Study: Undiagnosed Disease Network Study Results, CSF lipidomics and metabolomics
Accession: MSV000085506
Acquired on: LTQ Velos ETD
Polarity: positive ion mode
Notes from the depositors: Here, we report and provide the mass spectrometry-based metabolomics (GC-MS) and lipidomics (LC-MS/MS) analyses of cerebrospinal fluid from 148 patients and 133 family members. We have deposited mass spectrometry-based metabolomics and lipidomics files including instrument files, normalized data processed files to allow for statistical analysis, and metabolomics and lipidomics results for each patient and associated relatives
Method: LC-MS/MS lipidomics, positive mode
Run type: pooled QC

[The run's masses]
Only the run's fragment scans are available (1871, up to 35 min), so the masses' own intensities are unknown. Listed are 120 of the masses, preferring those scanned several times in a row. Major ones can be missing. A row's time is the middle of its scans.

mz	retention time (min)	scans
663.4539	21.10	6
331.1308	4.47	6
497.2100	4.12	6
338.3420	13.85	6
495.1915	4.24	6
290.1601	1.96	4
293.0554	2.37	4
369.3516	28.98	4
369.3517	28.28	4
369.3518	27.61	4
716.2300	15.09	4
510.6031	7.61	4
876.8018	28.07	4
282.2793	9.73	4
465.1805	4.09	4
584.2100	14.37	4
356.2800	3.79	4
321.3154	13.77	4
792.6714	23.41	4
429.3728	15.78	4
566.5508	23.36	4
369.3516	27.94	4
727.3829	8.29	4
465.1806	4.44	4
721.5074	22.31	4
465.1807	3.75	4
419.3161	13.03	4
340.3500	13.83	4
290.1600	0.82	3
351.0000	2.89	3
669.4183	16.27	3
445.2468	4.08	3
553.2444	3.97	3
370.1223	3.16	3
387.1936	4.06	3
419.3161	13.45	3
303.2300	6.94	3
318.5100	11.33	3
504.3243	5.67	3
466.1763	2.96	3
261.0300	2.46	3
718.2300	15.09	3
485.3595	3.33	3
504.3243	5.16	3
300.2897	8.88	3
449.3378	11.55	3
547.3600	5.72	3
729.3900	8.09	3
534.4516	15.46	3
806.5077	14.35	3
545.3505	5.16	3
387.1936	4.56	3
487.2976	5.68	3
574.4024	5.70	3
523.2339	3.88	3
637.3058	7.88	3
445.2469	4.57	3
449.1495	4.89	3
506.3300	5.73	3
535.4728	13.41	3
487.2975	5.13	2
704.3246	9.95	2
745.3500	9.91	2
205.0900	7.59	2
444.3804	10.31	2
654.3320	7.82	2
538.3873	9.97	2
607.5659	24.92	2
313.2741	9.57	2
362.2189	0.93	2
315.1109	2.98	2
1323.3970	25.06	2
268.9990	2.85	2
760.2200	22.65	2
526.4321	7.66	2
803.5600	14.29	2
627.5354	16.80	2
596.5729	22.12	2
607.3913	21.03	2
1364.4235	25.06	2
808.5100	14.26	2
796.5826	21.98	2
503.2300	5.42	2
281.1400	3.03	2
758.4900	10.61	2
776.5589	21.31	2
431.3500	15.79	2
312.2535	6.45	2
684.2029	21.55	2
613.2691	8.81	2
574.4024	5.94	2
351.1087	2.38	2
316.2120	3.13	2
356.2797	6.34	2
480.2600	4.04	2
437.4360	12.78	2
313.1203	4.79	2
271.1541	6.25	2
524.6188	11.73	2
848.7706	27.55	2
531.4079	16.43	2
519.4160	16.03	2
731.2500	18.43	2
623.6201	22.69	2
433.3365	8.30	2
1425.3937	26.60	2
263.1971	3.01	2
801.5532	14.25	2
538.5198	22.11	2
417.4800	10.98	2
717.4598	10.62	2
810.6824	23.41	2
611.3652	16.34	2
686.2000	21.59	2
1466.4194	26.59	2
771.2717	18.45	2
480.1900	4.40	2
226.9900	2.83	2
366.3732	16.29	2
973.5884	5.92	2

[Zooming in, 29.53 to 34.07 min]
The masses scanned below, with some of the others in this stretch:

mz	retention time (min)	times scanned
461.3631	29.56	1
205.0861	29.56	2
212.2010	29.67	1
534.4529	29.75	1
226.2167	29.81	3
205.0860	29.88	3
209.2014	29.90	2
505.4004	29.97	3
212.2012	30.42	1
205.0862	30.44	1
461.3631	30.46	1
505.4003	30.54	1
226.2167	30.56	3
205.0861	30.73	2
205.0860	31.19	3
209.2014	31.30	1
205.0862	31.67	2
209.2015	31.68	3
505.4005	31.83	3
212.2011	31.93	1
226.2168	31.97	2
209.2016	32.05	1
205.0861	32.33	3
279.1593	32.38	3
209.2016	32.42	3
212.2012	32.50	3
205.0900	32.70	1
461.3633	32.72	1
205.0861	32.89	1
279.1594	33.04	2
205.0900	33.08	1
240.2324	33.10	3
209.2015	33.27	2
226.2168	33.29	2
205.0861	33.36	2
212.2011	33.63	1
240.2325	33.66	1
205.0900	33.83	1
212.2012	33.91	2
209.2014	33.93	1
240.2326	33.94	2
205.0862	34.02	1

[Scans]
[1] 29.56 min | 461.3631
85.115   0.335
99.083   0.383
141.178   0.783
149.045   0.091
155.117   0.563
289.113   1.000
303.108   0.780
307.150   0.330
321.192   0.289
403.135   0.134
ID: Tentative composition C29H49O4+. Another ion of the same compound would help confirm this. Much of the strong signal is not assigned to this ion.

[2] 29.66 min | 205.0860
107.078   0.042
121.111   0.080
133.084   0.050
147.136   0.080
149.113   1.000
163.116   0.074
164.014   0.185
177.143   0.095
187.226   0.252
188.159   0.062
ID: Tentative composition C12H13O3+. A better scan would help confirm this. Much of the strong signal is not assigned to this ion.

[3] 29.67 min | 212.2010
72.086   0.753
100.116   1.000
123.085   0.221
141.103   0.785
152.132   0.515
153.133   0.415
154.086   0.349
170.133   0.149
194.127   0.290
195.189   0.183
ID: Tentative composition C13H26NO+. Much of the strong signal is not assigned to this ion.

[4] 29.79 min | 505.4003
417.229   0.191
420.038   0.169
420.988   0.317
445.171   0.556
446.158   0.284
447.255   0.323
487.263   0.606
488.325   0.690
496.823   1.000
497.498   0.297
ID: Tentative composition C30H53N2O4+. A better scan would help confirm this.

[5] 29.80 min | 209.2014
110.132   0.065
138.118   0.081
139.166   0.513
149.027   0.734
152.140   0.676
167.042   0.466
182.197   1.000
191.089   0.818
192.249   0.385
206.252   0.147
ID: Ion formula C13H25N2+; adduct and structure open. A better scan would help confirm this.

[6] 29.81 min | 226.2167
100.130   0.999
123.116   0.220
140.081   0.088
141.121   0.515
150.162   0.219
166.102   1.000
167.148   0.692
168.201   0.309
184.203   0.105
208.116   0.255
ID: Tentative composition C14H28NO+. A better scan would help confirm this. Much of the strong signal is not assigned to this ion.

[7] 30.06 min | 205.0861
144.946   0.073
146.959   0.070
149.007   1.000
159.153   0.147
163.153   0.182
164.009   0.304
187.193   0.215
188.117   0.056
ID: Tentative composition C12H13O3+. A better scan would help confirm this. Much of the strong signal is not assigned to this ion.

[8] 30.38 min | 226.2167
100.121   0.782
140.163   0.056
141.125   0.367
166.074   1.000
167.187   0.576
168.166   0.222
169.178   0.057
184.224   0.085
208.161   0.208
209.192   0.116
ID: Tentative composition C14H28NO+. A better scan would help confirm this. Much of the strong signal is not assigned to this ion.

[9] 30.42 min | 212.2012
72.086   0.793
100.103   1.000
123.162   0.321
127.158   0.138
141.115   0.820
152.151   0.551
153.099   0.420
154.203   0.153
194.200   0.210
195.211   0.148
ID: Tentative composition C13H26NO+.

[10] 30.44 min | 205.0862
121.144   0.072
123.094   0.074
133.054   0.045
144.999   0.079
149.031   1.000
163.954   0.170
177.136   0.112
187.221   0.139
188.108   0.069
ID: Tentative composition C12H13O3+. A better scan would help confirm this. Much of the strong signal is not assigned to this ion.

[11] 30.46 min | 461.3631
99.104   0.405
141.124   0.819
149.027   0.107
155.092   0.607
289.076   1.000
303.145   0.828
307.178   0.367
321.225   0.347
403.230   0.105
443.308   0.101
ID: Tentative composition C29H49O4+. Another ion of the same compound would help confirm this. Much of the strong signal is not assigned to this ion.

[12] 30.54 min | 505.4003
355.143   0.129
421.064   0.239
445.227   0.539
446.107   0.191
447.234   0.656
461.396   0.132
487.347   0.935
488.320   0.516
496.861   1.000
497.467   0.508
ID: Tentative composition C30H53N2O4+. A better scan would help confirm this.

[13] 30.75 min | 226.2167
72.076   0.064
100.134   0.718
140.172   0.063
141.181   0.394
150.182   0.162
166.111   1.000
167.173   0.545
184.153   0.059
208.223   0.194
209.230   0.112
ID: Tentative composition C14H28NO+. A better scan would help confirm this. Much of the strong signal is not assigned to this ion.

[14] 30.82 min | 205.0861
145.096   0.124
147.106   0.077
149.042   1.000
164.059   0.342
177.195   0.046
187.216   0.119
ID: Tentative composition C12H13O3+. A better scan would help confirm this. Much of the strong signal is not assigned to this ion.

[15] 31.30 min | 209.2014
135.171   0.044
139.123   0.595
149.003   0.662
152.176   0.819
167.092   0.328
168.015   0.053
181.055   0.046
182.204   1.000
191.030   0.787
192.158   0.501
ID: Reads as siloxane background ion. A better scan would help confirm this.

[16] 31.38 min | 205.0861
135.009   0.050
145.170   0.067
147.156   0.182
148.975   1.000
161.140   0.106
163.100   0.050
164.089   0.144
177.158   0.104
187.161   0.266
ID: Tentative composition C12H13O3+. A better scan would help confirm this. Much of the strong signal is not assigned to this ion.

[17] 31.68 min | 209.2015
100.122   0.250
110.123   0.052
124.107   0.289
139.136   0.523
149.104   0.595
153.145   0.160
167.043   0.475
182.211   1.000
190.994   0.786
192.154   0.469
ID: Tentative composition C13H25N2+. A better scan would help confirm this.

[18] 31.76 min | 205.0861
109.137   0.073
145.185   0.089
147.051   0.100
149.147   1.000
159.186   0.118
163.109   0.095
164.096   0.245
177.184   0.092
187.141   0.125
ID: Tentative composition C12H13O3+. A better scan would help confirm this. Much of the strong signal is not assigned to this ion.

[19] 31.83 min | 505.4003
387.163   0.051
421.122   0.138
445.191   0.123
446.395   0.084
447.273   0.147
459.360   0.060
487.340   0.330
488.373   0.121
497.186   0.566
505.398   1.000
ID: Tentative composition C30H53N2O4+. A better scan would help confirm this.

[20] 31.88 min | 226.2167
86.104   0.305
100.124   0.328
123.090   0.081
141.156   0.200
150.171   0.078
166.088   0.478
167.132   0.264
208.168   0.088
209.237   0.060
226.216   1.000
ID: Tentative composition C14H28NO+. A better scan would help confirm this.

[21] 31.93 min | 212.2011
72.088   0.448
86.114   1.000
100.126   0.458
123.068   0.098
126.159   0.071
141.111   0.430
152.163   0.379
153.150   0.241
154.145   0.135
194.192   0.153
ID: Tentative composition C13H26NO+. Much of the strong signal is not assigned to this ion.

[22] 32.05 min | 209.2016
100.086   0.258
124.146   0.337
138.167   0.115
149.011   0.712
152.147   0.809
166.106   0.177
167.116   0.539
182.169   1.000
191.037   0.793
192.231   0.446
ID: Tentative composition C13H25N2+. A better scan would help confirm this.

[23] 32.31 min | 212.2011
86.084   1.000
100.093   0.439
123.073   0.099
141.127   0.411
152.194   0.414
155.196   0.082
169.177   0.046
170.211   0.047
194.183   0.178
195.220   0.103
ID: Tentative composition C13H26NO+. A better scan would help confirm this.

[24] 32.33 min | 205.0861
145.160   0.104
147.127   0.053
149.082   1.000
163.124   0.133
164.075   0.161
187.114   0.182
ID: Ion formula C12H13O3+; adduct and structure open. A better scan would help confirm this. Much of the strong signal is not assigned to this ion.

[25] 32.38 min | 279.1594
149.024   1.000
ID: C16H23O4+; most likely C16H22O4 as [M+H]+. No structure assigned. Class: Benzene and substituted derivatives.
Peak formulas, by exact mass:
149.024 = C8H5O3+ (loss of C8H18O)
Candidates for C16H22O4 [M+H]+, with the chance of each:
Dibutyl phthalate, CCCCOC(=O)c1ccccc1C(=O)OCCCC 0.30
Octyl hydrogen phthalate, CCCCCCCCOC(=O)c1ccccc1C(=O)O 0.07
Diisobutyl phthalate, CC(C)COC(=O)c1ccccc1C(=O)OCC(C)C 0.06
other 0.57

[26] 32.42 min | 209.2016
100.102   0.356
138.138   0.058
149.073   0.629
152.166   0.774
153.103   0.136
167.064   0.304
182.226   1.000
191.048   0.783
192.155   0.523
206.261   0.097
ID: Tentative composition C13H25N2+. A better scan would help confirm this.

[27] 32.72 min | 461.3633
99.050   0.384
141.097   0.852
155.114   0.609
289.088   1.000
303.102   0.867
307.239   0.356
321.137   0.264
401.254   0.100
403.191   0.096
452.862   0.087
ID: Tentative composition C29H49O4+. A better scan would help confirm this. Much of the strong signal is not assigned to this ion.

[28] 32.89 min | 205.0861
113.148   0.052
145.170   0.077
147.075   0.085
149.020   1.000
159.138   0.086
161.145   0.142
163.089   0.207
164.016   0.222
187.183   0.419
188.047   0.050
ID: Tentative composition C12H13O3+. A better scan would help confirm this. Much of the strong signal is not assigned to this ion.

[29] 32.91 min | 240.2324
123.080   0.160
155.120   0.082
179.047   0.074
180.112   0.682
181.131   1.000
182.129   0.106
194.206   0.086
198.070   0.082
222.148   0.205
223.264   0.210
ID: Tentative composition C15H30NO+. A better scan would help confirm this.

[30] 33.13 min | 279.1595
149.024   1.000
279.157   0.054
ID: C16H23O4+; most likely C16H22O4 as [M+H]+. No structure assigned. Class: Benzene and substituted derivatives.
Peak formulas, by exact mass:
279.157 = C16H23O4+ (precursor)
149.024 = C8H5O3+ (loss of C8H18O)
Candidates for C16H22O4 [M+H]+, with the chance of each:
Dibutyl phthalate, CCCCOC(=O)c1ccccc1C(=O)OCCCC 0.30
Octyl hydrogen phthalate, CCCCCCCCOC(=O)c1ccccc1C(=O)O 0.07
Diisobutyl phthalate, CC(C)COC(=O)c1ccccc1C(=O)OCC(C)C 0.06
other 0.57

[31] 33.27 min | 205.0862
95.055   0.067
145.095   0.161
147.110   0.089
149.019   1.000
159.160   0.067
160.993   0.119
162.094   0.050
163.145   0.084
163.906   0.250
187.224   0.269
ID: Ion formula C12H13O3+; adduct and structure open. A better scan would help confirm this. Much of the strong signal is not assigned to this ion.

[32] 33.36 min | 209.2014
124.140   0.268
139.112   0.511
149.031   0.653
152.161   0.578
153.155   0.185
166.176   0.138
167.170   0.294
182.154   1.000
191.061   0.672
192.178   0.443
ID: Tentative composition C13H25N2+. A better scan would help confirm this.

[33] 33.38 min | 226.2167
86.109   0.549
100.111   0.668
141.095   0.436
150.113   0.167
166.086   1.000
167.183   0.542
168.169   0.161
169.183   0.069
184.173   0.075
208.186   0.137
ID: Tentative composition C14H28NO+.

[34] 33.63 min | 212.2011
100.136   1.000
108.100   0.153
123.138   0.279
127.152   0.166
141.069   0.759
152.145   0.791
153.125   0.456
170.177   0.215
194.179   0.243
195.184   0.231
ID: Tentative composition C13H26NO+.

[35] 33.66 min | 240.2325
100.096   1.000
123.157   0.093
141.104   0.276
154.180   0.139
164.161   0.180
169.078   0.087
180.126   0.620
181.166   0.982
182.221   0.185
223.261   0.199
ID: Tentative composition C15H30NO+. A better scan would help confirm this.

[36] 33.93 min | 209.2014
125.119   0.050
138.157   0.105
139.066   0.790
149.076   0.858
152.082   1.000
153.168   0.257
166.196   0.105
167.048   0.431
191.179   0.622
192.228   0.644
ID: Reads as siloxane background ion. A better scan would help confirm this.

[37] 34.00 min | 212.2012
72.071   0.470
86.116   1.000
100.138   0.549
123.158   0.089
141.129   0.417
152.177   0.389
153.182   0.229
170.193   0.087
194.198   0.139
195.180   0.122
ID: Tentative composition C13H26NO+. A better scan would help confirm this. Much of the strong signal is not assigned to this ion.

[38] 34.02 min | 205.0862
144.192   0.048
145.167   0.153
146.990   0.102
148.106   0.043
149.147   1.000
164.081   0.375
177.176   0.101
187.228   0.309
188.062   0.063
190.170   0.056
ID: Tentative composition C12H13O3+. A better scan would help confirm this. Much of the strong signal is not assigned to this ion.

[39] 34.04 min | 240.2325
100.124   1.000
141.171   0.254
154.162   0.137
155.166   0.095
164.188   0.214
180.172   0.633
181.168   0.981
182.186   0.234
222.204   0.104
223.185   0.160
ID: Tentative composition C15H30NO+.

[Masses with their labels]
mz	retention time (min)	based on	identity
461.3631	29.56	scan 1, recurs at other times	tentatively C29H49O4+ (the spectrum may be mixed) (perhaps background, or a peak's tail)
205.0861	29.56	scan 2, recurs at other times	tentatively C12H13O3+ (the spectrum may be mixed) (perhaps background, or a peak's tail)
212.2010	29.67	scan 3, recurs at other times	tentatively C13H26NO+ (the spectrum may be mixed) (perhaps background, or a peak's tail)
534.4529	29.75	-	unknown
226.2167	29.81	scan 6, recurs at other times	tentatively C14H28NO+ (the spectrum may be mixed) (perhaps background, or a peak's tail)
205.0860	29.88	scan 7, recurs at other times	tentatively C12H13O3+ (the spectrum may be mixed) (perhaps background, or a peak's tail)
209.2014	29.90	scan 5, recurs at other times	probably C13H25N2+ (perhaps background, or a peak's tail)
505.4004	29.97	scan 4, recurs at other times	tentatively C30H53N2O4+ (perhaps background, or a peak's tail)
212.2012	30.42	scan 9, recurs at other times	tentatively C13H26NO+ (perhaps background, or a peak's tail)
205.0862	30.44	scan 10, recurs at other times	tentatively C12H13O3+ (the spectrum may be mixed) (perhaps background, or a peak's tail)
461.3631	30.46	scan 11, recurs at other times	tentatively C29H49O4+ (the spectrum may be mixed) (perhaps background, or a peak's tail)
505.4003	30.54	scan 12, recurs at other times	tentatively C30H53N2O4+ (perhaps background, or a peak's tail)
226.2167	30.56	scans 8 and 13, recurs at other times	tentatively C14H28NO+ (the spectrum may be mixed) (perhaps background, or a peak's tail)
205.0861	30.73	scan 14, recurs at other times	tentatively C12H13O3+ (the spectrum may be mixed) (perhaps background, or a peak's tail)
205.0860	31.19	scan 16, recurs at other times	tentatively C12H13O3+ (the spectrum may be mixed) (perhaps background, or a peak's tail)
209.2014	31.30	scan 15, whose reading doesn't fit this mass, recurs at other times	unknown (perhaps background, or a peak's tail)
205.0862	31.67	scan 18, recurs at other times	tentatively C12H13O3+ (the spectrum may be mixed) (perhaps background, or a peak's tail)
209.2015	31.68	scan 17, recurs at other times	tentatively C13H25N2+ (perhaps background, or a peak's tail)
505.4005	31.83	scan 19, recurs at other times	tentatively C30H53N2O4+ (perhaps background, or a peak's tail)
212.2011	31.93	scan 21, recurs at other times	tentatively C13H26NO+ (the spectrum may be mixed) (perhaps background, or a peak's tail)
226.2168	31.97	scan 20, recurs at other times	tentatively C14H28NO+ (perhaps background, or a peak's tail)
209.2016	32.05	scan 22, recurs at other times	tentatively C13H25N2+ (perhaps background, or a peak's tail)
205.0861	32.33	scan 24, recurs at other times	probably C12H13O3+ (the spectrum may be mixed) (perhaps background, or a peak's tail)
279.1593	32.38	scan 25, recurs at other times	probably C16H22O4 [M+H]+ (perhaps background, or a peak's tail)
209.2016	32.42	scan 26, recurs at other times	tentatively C13H25N2+ (perhaps background, or a peak's tail)
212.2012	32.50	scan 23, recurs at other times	tentatively C13H26NO+ (perhaps background, or a peak's tail)
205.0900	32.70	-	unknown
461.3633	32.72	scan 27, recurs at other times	tentatively C29H49O4+ (the spectrum may be mixed) (perhaps background, or a peak's tail)
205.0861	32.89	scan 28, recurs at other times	tentatively C12H13O3+ (the spectrum may be mixed) (perhaps background, or a peak's tail)
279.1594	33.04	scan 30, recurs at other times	probably C16H22O4 [M+H]+ (perhaps background, or a peak's tail)
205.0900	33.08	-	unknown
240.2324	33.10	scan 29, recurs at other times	tentatively C15H30NO+ (perhaps background, or a peak's tail)
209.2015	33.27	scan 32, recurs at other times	tentatively C13H25N2+ (perhaps background, or a peak's tail)
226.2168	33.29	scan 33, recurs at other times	tentatively C14H28NO+ (perhaps background, or a peak's tail)
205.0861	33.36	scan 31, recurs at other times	probably C12H13O3+ (the spectrum may be mixed) (perhaps background, or a peak's tail)
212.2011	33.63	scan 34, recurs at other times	tentatively C13H26NO+ (perhaps background, or a peak's tail)
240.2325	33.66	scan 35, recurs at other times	tentatively C15H30NO+ (perhaps background, or a peak's tail)
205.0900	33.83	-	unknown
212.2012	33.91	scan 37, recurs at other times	tentatively C13H26NO+ (the spectrum may be mixed) (perhaps background, or a peak's tail)
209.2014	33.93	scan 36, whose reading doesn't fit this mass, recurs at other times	unknown (perhaps background, or a peak's tail)
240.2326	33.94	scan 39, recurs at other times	tentatively C15H30NO+ (perhaps background, or a peak's tail)
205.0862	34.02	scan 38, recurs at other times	tentatively C12H13O3+ (the spectrum may be mixed) (perhaps background, or a peak's tail)